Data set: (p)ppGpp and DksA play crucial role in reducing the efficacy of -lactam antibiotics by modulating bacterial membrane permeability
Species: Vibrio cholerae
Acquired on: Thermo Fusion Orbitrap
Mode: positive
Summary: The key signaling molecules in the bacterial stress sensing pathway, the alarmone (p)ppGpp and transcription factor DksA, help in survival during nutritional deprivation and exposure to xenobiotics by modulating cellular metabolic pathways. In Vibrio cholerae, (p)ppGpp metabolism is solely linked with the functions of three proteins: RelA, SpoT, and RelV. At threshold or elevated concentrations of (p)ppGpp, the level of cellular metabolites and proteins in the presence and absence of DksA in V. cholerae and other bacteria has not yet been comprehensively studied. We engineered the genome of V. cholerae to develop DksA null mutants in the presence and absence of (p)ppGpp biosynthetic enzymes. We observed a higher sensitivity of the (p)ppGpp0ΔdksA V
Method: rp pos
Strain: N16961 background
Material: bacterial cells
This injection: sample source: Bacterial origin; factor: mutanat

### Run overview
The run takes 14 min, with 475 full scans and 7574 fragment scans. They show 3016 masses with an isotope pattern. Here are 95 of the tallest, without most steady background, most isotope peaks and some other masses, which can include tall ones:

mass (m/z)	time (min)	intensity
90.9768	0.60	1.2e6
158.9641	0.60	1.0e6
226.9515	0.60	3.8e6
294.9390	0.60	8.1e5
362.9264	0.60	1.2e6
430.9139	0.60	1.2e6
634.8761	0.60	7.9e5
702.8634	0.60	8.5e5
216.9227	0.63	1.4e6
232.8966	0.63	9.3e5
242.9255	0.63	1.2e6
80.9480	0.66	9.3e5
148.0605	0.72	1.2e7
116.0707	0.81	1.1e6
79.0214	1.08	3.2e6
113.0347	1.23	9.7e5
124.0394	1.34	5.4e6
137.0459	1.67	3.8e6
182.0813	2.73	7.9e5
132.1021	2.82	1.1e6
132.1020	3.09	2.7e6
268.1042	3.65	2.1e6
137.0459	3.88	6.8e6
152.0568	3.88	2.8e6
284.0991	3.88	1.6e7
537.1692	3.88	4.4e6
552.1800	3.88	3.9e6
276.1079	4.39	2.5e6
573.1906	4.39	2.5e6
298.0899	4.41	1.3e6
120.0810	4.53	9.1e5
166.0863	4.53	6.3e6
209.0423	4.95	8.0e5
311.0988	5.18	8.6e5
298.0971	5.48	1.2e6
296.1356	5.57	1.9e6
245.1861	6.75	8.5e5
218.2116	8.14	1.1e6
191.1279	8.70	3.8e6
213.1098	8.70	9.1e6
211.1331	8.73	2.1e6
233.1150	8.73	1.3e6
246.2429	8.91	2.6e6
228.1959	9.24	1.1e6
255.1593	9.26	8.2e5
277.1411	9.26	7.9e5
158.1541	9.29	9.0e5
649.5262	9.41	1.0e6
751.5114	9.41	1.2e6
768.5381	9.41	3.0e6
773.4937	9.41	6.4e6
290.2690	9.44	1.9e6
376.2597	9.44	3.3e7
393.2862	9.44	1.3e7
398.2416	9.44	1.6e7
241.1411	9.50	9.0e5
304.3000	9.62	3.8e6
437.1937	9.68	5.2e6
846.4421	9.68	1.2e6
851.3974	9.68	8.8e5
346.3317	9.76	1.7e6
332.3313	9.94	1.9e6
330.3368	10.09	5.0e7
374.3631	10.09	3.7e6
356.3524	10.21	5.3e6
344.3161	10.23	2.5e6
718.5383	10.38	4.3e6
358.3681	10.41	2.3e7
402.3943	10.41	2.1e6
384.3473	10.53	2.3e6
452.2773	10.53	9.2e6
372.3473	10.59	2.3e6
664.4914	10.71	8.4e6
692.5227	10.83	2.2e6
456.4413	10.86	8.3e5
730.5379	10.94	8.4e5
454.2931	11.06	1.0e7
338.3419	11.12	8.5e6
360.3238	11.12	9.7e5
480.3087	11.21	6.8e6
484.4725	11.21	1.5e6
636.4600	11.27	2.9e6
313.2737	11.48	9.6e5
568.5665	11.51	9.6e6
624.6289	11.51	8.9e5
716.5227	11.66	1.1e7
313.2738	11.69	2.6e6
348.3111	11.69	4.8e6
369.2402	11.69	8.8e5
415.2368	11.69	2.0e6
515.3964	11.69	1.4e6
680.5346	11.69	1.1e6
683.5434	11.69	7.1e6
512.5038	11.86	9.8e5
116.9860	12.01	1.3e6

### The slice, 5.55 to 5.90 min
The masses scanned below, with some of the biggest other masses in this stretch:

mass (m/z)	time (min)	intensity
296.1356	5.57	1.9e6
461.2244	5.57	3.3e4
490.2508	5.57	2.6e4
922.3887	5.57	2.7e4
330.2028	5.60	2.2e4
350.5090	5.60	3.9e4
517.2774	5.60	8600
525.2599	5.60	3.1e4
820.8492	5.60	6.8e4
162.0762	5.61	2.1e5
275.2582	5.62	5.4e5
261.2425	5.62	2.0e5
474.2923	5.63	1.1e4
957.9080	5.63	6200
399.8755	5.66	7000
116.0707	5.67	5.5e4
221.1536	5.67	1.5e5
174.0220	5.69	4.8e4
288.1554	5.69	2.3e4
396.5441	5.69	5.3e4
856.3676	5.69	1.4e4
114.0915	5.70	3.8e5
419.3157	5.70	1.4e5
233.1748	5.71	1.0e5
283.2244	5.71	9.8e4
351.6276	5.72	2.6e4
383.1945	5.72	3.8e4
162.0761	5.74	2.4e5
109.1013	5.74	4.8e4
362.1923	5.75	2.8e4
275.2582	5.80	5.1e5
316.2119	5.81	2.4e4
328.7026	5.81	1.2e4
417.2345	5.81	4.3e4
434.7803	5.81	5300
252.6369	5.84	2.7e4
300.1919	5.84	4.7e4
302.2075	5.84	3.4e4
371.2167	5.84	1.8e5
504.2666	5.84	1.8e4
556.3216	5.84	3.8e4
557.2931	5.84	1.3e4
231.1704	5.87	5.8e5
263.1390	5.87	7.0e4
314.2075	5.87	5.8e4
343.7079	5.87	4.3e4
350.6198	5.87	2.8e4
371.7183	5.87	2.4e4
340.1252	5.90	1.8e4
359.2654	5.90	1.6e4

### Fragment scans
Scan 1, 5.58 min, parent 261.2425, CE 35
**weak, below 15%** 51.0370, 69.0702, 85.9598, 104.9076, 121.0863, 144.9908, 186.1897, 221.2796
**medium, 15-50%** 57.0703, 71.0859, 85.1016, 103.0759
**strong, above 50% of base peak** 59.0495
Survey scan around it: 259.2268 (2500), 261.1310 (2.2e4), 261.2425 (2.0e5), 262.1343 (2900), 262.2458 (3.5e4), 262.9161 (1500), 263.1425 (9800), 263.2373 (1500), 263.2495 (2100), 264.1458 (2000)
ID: C15H33O3+; most likely C15H32O3 as [M+H]+. No structure assigned. Likely class: Organooxygen compounds.
Ranked candidates for C15H32O3 [M+H]+:
1-[2-(2-methoxyethoxy)ethoxy]decane, CCCCCCCCCCOCCOCCOC 0.45
other 0.55
Peak assignments:
57.0703: C4H9+
59.0495: C3H7O+
71.0859: C5H11+
85.1016: C6H13+
103.0759: C5H11O2+
121.0863: C5H13O3+

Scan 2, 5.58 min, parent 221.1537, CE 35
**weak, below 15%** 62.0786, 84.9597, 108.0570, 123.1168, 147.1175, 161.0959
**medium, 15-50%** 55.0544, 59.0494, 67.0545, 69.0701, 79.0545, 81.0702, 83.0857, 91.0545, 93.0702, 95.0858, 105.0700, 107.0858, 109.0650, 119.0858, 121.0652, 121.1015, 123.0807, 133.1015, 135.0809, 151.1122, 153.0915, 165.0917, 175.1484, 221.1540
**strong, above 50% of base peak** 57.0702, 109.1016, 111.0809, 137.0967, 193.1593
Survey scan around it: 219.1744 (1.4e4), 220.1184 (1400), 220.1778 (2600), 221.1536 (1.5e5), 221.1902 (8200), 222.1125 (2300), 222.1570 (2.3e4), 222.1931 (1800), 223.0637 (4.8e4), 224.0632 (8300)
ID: Ion formula C14H21O2+; adduct and structure open.
Peak assignments:
55.0544: C4H7+
57.0702: C4H9+
59.0494: C3H7O+
67.0545: C5H7+
69.0701: C5H9+
79.0545: C6H7+
81.0702: C6H9+
83.0857: C6H11+
91.0545: C7H7+
93.0702: C7H9+
95.0858: C7H11+
105.0700: C8H9+
107.0858: C8H11+
109.0650: C7H9O+
109.1016: C8H13+
111.0809: C7H11O+
119.0858: C9H11+
121.0652: C8H9O+
121.1015: C9H13+
123.0807: C8H11O+ (C6H10O lost)
123.1168: C9H15+ (C5H6O2 lost)
133.1015: C10H13+ (C4H8O2 lost)
135.0809: C9H11O+ (C5H10O lost)
137.0967: C9H13O+ (C5H8O lost)
147.1175: C11H15+ (C3H6O2 lost)
151.1122: C10H15O+ (C4H6O lost)
153.0915: C9H13O2+ (C5H8 lost)
161.0959: C11H13O+ (C3H8O lost)
165.0917: C10H13O2+ (C4H8 lost)
175.1484: C13H19+ (CH2O2 lost)
193.1593: C13H21O+ (CO lost)
221.1540: precursor

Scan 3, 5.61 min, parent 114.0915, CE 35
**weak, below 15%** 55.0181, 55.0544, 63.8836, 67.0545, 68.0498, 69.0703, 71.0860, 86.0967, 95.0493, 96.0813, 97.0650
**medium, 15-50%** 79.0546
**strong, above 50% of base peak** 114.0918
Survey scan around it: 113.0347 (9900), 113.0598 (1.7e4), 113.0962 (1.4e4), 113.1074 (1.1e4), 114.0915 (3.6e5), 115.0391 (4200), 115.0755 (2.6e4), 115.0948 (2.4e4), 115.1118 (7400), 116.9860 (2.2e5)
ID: Ion formula C6H12NO+; adduct and structure open.
Peak assignments:
55.0181: C3H3O+ (C3H9N lost)
55.0544: C4H7+ (C2H5NO lost)
67.0545: C5H7+ (CH5NO lost)
68.0498: C4H6N+ (C2H6O lost)
69.0703: C5H9+ (CH3NO lost)
71.0860: C5H11+ (HNCO lost)
79.0546: C6H7+ (H2O + NH3 lost)
86.0967: C5H12N+ (CO lost)
96.0813: C6H10N+ (H2O lost)
97.0650: C6H9O+ (NH3 lost)
114.0918: precursor

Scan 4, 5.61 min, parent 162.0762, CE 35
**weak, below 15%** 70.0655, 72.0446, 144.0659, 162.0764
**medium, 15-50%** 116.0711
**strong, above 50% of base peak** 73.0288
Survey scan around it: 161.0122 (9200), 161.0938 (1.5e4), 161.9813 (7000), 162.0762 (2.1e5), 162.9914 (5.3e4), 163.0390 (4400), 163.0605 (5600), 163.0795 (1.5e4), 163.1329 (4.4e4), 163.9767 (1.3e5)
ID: Ion formula C6H12NO4+; adduct and structure open.
Peak assignments:
70.0655: C4H8N+ (C2H4O4 lost)
73.0288: C3H5O2+ (C3H7NO2 lost)
116.0711: C5H10NO2+ (CH2O2 lost)
162.0764: precursor

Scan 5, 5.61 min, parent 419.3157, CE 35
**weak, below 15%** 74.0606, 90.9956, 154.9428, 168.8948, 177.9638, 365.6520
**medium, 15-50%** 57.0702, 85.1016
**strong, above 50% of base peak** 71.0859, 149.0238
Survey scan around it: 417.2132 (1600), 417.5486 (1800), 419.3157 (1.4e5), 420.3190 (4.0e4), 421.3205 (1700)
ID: Formula C26H42O4 ([M+H]+), rings plus double bonds: 6. No structure assigned.
Peak assignments:
57.0702: C4H9+
71.0859: C5H11+
85.1016: C6H13+
149.0238: C8H5O3+

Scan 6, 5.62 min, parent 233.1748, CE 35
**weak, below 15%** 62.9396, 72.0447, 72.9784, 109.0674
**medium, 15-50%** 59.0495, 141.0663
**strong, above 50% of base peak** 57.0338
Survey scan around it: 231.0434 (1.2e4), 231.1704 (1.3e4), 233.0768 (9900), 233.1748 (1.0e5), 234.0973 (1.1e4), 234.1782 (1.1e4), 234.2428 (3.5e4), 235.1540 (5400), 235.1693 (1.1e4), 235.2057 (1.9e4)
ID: Ion formula C12H25O4+; adduct and structure open.
Ranked candidates:
C=CCOCC(C)OCC(C)OCC(C)O as [M+H]+ 0.05
Tetrapropylene glycol, CC(O)COC(C)COC(C)COC(C)CO as [M+H-H2O]+ 0.05
other 0.90
Peak assignments:
57.0338: C3H5O+
59.0495: C3H7O+

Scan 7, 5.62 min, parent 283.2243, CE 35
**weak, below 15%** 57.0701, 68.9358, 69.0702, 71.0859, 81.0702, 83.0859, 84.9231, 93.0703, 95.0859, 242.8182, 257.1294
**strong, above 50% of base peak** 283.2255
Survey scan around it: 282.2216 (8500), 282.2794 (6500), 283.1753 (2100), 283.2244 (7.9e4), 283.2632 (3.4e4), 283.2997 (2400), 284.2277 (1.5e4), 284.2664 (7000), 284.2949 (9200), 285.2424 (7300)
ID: C15H32NaO3+; most likely C15H32O3 as [M+Na]+. No structure assigned. Likely class: Organooxygen compounds. This ion alone may not settle the call.
Peak assignments:
57.0701: C4H9+
69.0702: C5H9+
71.0859: C5H11+
81.0702: C6H9+
83.0859: C6H11+
93.0703: C7H9+
95.0859: C7H11+
283.2255: precursor

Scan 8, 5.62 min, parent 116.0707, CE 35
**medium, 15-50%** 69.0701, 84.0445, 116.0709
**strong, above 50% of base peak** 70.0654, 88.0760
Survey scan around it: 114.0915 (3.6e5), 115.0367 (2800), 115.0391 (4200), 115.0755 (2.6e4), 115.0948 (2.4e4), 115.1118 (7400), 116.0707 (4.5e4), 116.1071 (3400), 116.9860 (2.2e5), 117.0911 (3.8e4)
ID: Ion formula C5H10NO2+; adduct and structure open. Likely class: Carboxylic acids and derivatives.
Peak assignments:
70.0654: C4H8N+ (CH2O2 lost)
84.0445: C4H6NO+ (CH4O lost)
88.0760: C4H10NO+ (CO lost)
116.0709: precursor

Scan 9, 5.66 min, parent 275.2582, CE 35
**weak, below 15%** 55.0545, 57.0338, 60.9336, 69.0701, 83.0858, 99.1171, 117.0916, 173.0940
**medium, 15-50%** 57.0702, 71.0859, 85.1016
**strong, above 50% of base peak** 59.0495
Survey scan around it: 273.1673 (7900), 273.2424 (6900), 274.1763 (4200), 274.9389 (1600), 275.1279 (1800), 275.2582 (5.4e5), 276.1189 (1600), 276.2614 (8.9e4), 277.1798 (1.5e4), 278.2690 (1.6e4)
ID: C16H35O3+; most likely C16H34O3 as [M+H]+. No structure assigned.
Ranked candidates for C16H34O3 [M+H]+:
1-(1-decoxypropan-2-yloxy)propan-2-ol, CCCCCCCCCCOCC(C)OCC(C)O 0.11
CC(C)CCCC(C)CCOCC(C)OCC(C)O (in silico) 0.08
other 0.81
Peak assignments:
57.0702: C4H9+
59.0495: C3H7O+
71.0859: C5H11+
85.1016: C6H13+
117.0916: C6H13O2+

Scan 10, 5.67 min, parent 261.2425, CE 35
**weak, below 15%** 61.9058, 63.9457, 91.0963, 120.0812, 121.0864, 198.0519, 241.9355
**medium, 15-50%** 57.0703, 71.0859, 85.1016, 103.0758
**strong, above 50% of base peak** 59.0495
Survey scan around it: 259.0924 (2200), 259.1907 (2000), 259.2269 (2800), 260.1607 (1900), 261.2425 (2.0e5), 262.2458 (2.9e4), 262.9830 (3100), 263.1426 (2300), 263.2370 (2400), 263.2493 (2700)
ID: C15H33O3+; most likely C15H32O3 as [M+H]+. No structure assigned. Likely class: Organooxygen compounds.
Ranked candidates for C15H32O3 [M+H]+:
1-[2-(2-methoxyethoxy)ethoxy]decane, CCCCCCCCCCOCCOCCOC 0.45
other 0.55
Peak assignments:
57.0703: C4H9+
59.0495: C3H7O+
71.0859: C5H11+
85.1016: C6H13+
103.0758: C5H11O2+

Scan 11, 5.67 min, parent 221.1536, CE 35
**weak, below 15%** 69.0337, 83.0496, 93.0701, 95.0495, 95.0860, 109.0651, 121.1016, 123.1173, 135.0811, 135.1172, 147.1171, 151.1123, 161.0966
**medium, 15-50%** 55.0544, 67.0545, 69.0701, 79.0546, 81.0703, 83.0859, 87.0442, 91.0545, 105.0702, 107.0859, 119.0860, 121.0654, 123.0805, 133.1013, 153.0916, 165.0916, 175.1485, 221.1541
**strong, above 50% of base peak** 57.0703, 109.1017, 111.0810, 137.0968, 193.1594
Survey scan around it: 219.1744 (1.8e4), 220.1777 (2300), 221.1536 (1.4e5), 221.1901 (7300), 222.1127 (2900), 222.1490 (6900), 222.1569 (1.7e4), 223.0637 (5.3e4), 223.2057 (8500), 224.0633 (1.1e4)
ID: Ion formula C14H21O2+; adduct and structure open.
Peak assignments:
55.0544: C4H7+
57.0703: C4H9+
67.0545: C5H7+
69.0337: C4H5O+
69.0701: C5H9+
79.0546: C6H7+
81.0703: C6H9+
83.0496: C5H7O+
83.0859: C6H11+
87.0442: C4H7O2+
91.0545: C7H7+
93.0701: C7H9+
95.0495: C6H7O+
95.0860: C7H11+
105.0702: C8H9+
107.0859: C8H11+
109.0651: C7H9O+
109.1017: C8H13+
111.0810: C7H11O+
119.0860: C9H11+
121.0654: C8H9O+
121.1016: C9H13+
123.0805: C8H11O+ (C6H10O lost)
123.1173: C9H15+ (C5H6O2 lost)
133.1013: C10H13+ (C4H8O2 lost)
135.0811: C9H11O+ (C5H10O lost)
135.1172: C10H15+ (C4H6O2 lost)
137.0968: C9H13O+ (C5H8O lost)
147.1171: C11H15+ (C3H6O2 lost)
151.1123: C10H15O+ (C4H6O lost)
153.0916: C9H13O2+ (C5H8 lost)
161.0966: C11H13O+ (C3H8O lost)
165.0916: C10H13O2+ (C4H8 lost)
175.1485: C13H19+ (CH2O2 lost)
193.1594: C13H21O+ (CO lost)
221.1541: precursor

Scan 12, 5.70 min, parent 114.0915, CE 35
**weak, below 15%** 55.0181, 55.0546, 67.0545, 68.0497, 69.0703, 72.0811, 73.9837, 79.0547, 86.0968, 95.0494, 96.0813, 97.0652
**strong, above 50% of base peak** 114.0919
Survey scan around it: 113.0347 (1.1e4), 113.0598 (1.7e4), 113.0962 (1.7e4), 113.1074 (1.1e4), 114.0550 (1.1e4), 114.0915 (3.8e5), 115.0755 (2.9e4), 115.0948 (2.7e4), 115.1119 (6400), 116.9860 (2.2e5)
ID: Ion formula C6H12NO+; adduct and structure open.
Peak assignments:
55.0181: C3H3O+ (C3H9N lost)
55.0546: C4H7+ (C2H5NO lost)
67.0545: C5H7+ (CH5NO lost)
68.0497: C4H6N+ (C2H6O lost)
69.0703: C5H9+ (CH3NO lost)
72.0811: C4H10N+ (C2H2O lost)
79.0547: C6H7+ (H2O + NH3 lost)
86.0968: C5H12N+ (CO lost)
96.0813: C6H10N+ (H2O lost)
97.0652: C6H9O+ (NH3 lost)
114.0919: precursor

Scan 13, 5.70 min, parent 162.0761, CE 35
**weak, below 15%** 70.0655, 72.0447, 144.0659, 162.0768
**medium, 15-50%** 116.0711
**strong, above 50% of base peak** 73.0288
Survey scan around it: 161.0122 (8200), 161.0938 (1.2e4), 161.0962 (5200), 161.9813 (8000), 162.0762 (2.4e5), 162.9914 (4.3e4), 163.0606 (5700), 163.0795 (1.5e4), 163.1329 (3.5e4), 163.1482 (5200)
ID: Ion formula C6H12NO4+; adduct and structure open.
Peak assignments:
70.0655: C4H8N+ (C2H4O4 lost)
73.0288: C3H5O2+ (C3H7NO2 lost)
116.0711: C5H10NO2+ (CH2O2 lost)
162.0768: precursor

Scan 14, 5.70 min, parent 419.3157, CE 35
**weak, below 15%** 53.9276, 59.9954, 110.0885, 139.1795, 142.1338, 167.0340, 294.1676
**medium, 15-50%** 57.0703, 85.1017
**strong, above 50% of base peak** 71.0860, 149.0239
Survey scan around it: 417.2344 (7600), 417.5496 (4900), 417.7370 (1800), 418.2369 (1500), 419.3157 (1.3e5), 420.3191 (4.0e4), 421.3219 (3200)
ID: Best formula C26H42O4 as [M+H]+; not identified further.
Peak assignments:
57.0703: C4H9+
71.0860: C5H11+
85.1017: C6H13+
149.0239: C8H5O3+
167.0340: C8H7O4+

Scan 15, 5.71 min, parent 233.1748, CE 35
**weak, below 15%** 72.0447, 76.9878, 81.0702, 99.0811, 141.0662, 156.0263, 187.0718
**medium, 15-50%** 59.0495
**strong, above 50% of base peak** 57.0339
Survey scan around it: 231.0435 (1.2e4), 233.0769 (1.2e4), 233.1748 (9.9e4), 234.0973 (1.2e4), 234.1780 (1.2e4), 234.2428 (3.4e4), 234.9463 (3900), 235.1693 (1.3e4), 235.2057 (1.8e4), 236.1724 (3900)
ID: Ion formula C12H25O4+; adduct and structure open.
Peak assignments:
57.0339: C3H5O+
59.0495: C3H7O+
81.0702: C6H9+

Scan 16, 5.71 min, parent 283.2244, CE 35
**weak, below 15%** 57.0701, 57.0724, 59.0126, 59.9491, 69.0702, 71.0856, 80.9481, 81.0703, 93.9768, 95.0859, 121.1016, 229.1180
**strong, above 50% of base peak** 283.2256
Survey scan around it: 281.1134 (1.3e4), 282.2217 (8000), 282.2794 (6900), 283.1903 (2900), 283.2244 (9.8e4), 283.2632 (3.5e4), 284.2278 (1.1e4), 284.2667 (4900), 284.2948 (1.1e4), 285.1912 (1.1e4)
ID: C15H32NaO3+; most likely C15H32O3 as [M+Na]+. No structure assigned. Likely class: Organooxygen compounds. This ion alone may not settle the call.
Peak assignments:
57.0701: C4H9+
59.0126: C2H3O2+
69.0702: C5H9+
71.0856: C5H11+
81.0703: C6H9+
95.0859: C7H11+
121.1016: C9H13+
283.2256: precursor

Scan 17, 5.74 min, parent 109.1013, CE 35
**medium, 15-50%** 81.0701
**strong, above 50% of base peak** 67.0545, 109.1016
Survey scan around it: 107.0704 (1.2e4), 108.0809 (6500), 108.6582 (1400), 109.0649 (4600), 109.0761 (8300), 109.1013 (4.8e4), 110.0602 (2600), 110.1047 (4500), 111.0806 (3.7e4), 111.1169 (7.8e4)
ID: Ion formula C8H13+; adduct and structure open. Possibly formed in the source.
Peak assignments:
67.0545: C5H7+ (C3H6 lost)
81.0701: C6H9+ (C2H4 lost)
109.1016: precursor

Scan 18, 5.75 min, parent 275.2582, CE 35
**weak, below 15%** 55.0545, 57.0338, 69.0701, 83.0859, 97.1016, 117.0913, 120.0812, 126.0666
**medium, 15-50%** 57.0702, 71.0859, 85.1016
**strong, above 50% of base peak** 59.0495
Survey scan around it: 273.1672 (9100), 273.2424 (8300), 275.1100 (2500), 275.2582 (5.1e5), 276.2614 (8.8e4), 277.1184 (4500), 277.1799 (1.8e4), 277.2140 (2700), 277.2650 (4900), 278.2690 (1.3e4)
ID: C16H35O3+; most likely C16H34O3 as [M+H]+. No structure assigned.
Ranked candidates for C16H34O3 [M+H]+:
1-(1-decoxypropan-2-yloxy)propan-2-ol, CCCCCCCCCCOCC(C)OCC(C)O 0.11
CC(C)CCCC(C)CCOCC(C)OCC(C)O (in silico) 0.08
other 0.81
Peak assignments:
57.0702: C4H9+
59.0495: C3H7O+
71.0859: C5H11+
85.1016: C6H13+

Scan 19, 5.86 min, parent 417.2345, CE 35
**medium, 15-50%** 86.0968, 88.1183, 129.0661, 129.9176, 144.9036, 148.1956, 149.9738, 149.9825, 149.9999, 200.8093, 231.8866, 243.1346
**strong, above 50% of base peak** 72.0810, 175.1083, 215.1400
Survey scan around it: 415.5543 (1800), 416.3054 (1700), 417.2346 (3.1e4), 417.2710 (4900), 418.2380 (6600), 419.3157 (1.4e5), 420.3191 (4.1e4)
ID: Ion formula probably C18H33N4O7+.
Ranked candidates for C18H32N4O7 [M+H]+:
CCC(C)C(NC(=O)C(N)CCC(=O)O)C(=O)NC(C(=O)NCC(=O)O)C(C)C (in silico) 0.07
CC(C)CC(NC(=O)C(N)CCC(=O)O)C(=O)NC(C(=O)NCC(=O)O)C(C)C (in silico) 0.03
other 0.90
Peak assignments:
72.0810: C4H10N+
86.0968: C5H12N+
129.0661: C5H9N2O2+
175.1083: C7H15N2O3+
215.1400: C10H19N2O3+
243.1346: C11H19N2O4+

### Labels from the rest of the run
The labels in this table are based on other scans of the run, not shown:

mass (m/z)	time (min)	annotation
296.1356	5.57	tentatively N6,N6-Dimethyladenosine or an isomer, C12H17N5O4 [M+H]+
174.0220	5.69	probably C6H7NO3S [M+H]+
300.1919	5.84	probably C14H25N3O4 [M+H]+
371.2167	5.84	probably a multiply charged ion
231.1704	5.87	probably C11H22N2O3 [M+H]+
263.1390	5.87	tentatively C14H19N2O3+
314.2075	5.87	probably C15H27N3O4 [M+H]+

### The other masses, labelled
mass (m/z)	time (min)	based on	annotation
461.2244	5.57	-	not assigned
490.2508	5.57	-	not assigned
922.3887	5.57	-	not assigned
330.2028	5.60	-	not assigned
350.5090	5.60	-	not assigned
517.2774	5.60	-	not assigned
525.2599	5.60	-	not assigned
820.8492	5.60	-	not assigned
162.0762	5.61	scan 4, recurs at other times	C6H12NO4+ (perhaps background, or a peak's tail)
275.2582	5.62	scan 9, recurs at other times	probably C16H34O3 [M+H]+ (perhaps background, or a peak's tail)
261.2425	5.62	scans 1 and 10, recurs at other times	probably C15H32O3 [M+H]+ (perhaps background, or a peak's tail)
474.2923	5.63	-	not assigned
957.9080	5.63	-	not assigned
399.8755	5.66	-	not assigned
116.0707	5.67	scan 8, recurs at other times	C5H10NO2+ (perhaps background, or a peak's tail)
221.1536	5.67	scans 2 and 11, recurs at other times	C14H21O2+ (perhaps background, or a peak's tail)
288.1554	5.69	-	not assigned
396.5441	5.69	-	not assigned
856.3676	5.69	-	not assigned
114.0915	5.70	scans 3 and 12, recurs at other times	C6H12NO+ (perhaps background, or a peak's tail)
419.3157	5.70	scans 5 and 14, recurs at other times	probably C26H42O4 [M+H]+ (perhaps background, or a peak's tail)
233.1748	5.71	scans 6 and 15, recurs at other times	C12H25O4+ (perhaps background, or a peak's tail)
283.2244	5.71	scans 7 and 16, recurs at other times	probably C15H32O3 [M+Na]+ (perhaps background, or a peak's tail)
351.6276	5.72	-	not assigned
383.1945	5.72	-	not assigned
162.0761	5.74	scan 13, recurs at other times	C6H12NO4+ (perhaps background, or a peak's tail)
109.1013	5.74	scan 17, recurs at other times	C8H13+ (perhaps background, or a peak's tail)
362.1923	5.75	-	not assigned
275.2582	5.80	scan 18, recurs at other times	probably C16H34O3 [M+H]+ (perhaps background, or a peak's tail)
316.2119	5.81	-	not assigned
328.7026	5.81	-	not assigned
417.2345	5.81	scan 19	tentatively C18H33N4O7+
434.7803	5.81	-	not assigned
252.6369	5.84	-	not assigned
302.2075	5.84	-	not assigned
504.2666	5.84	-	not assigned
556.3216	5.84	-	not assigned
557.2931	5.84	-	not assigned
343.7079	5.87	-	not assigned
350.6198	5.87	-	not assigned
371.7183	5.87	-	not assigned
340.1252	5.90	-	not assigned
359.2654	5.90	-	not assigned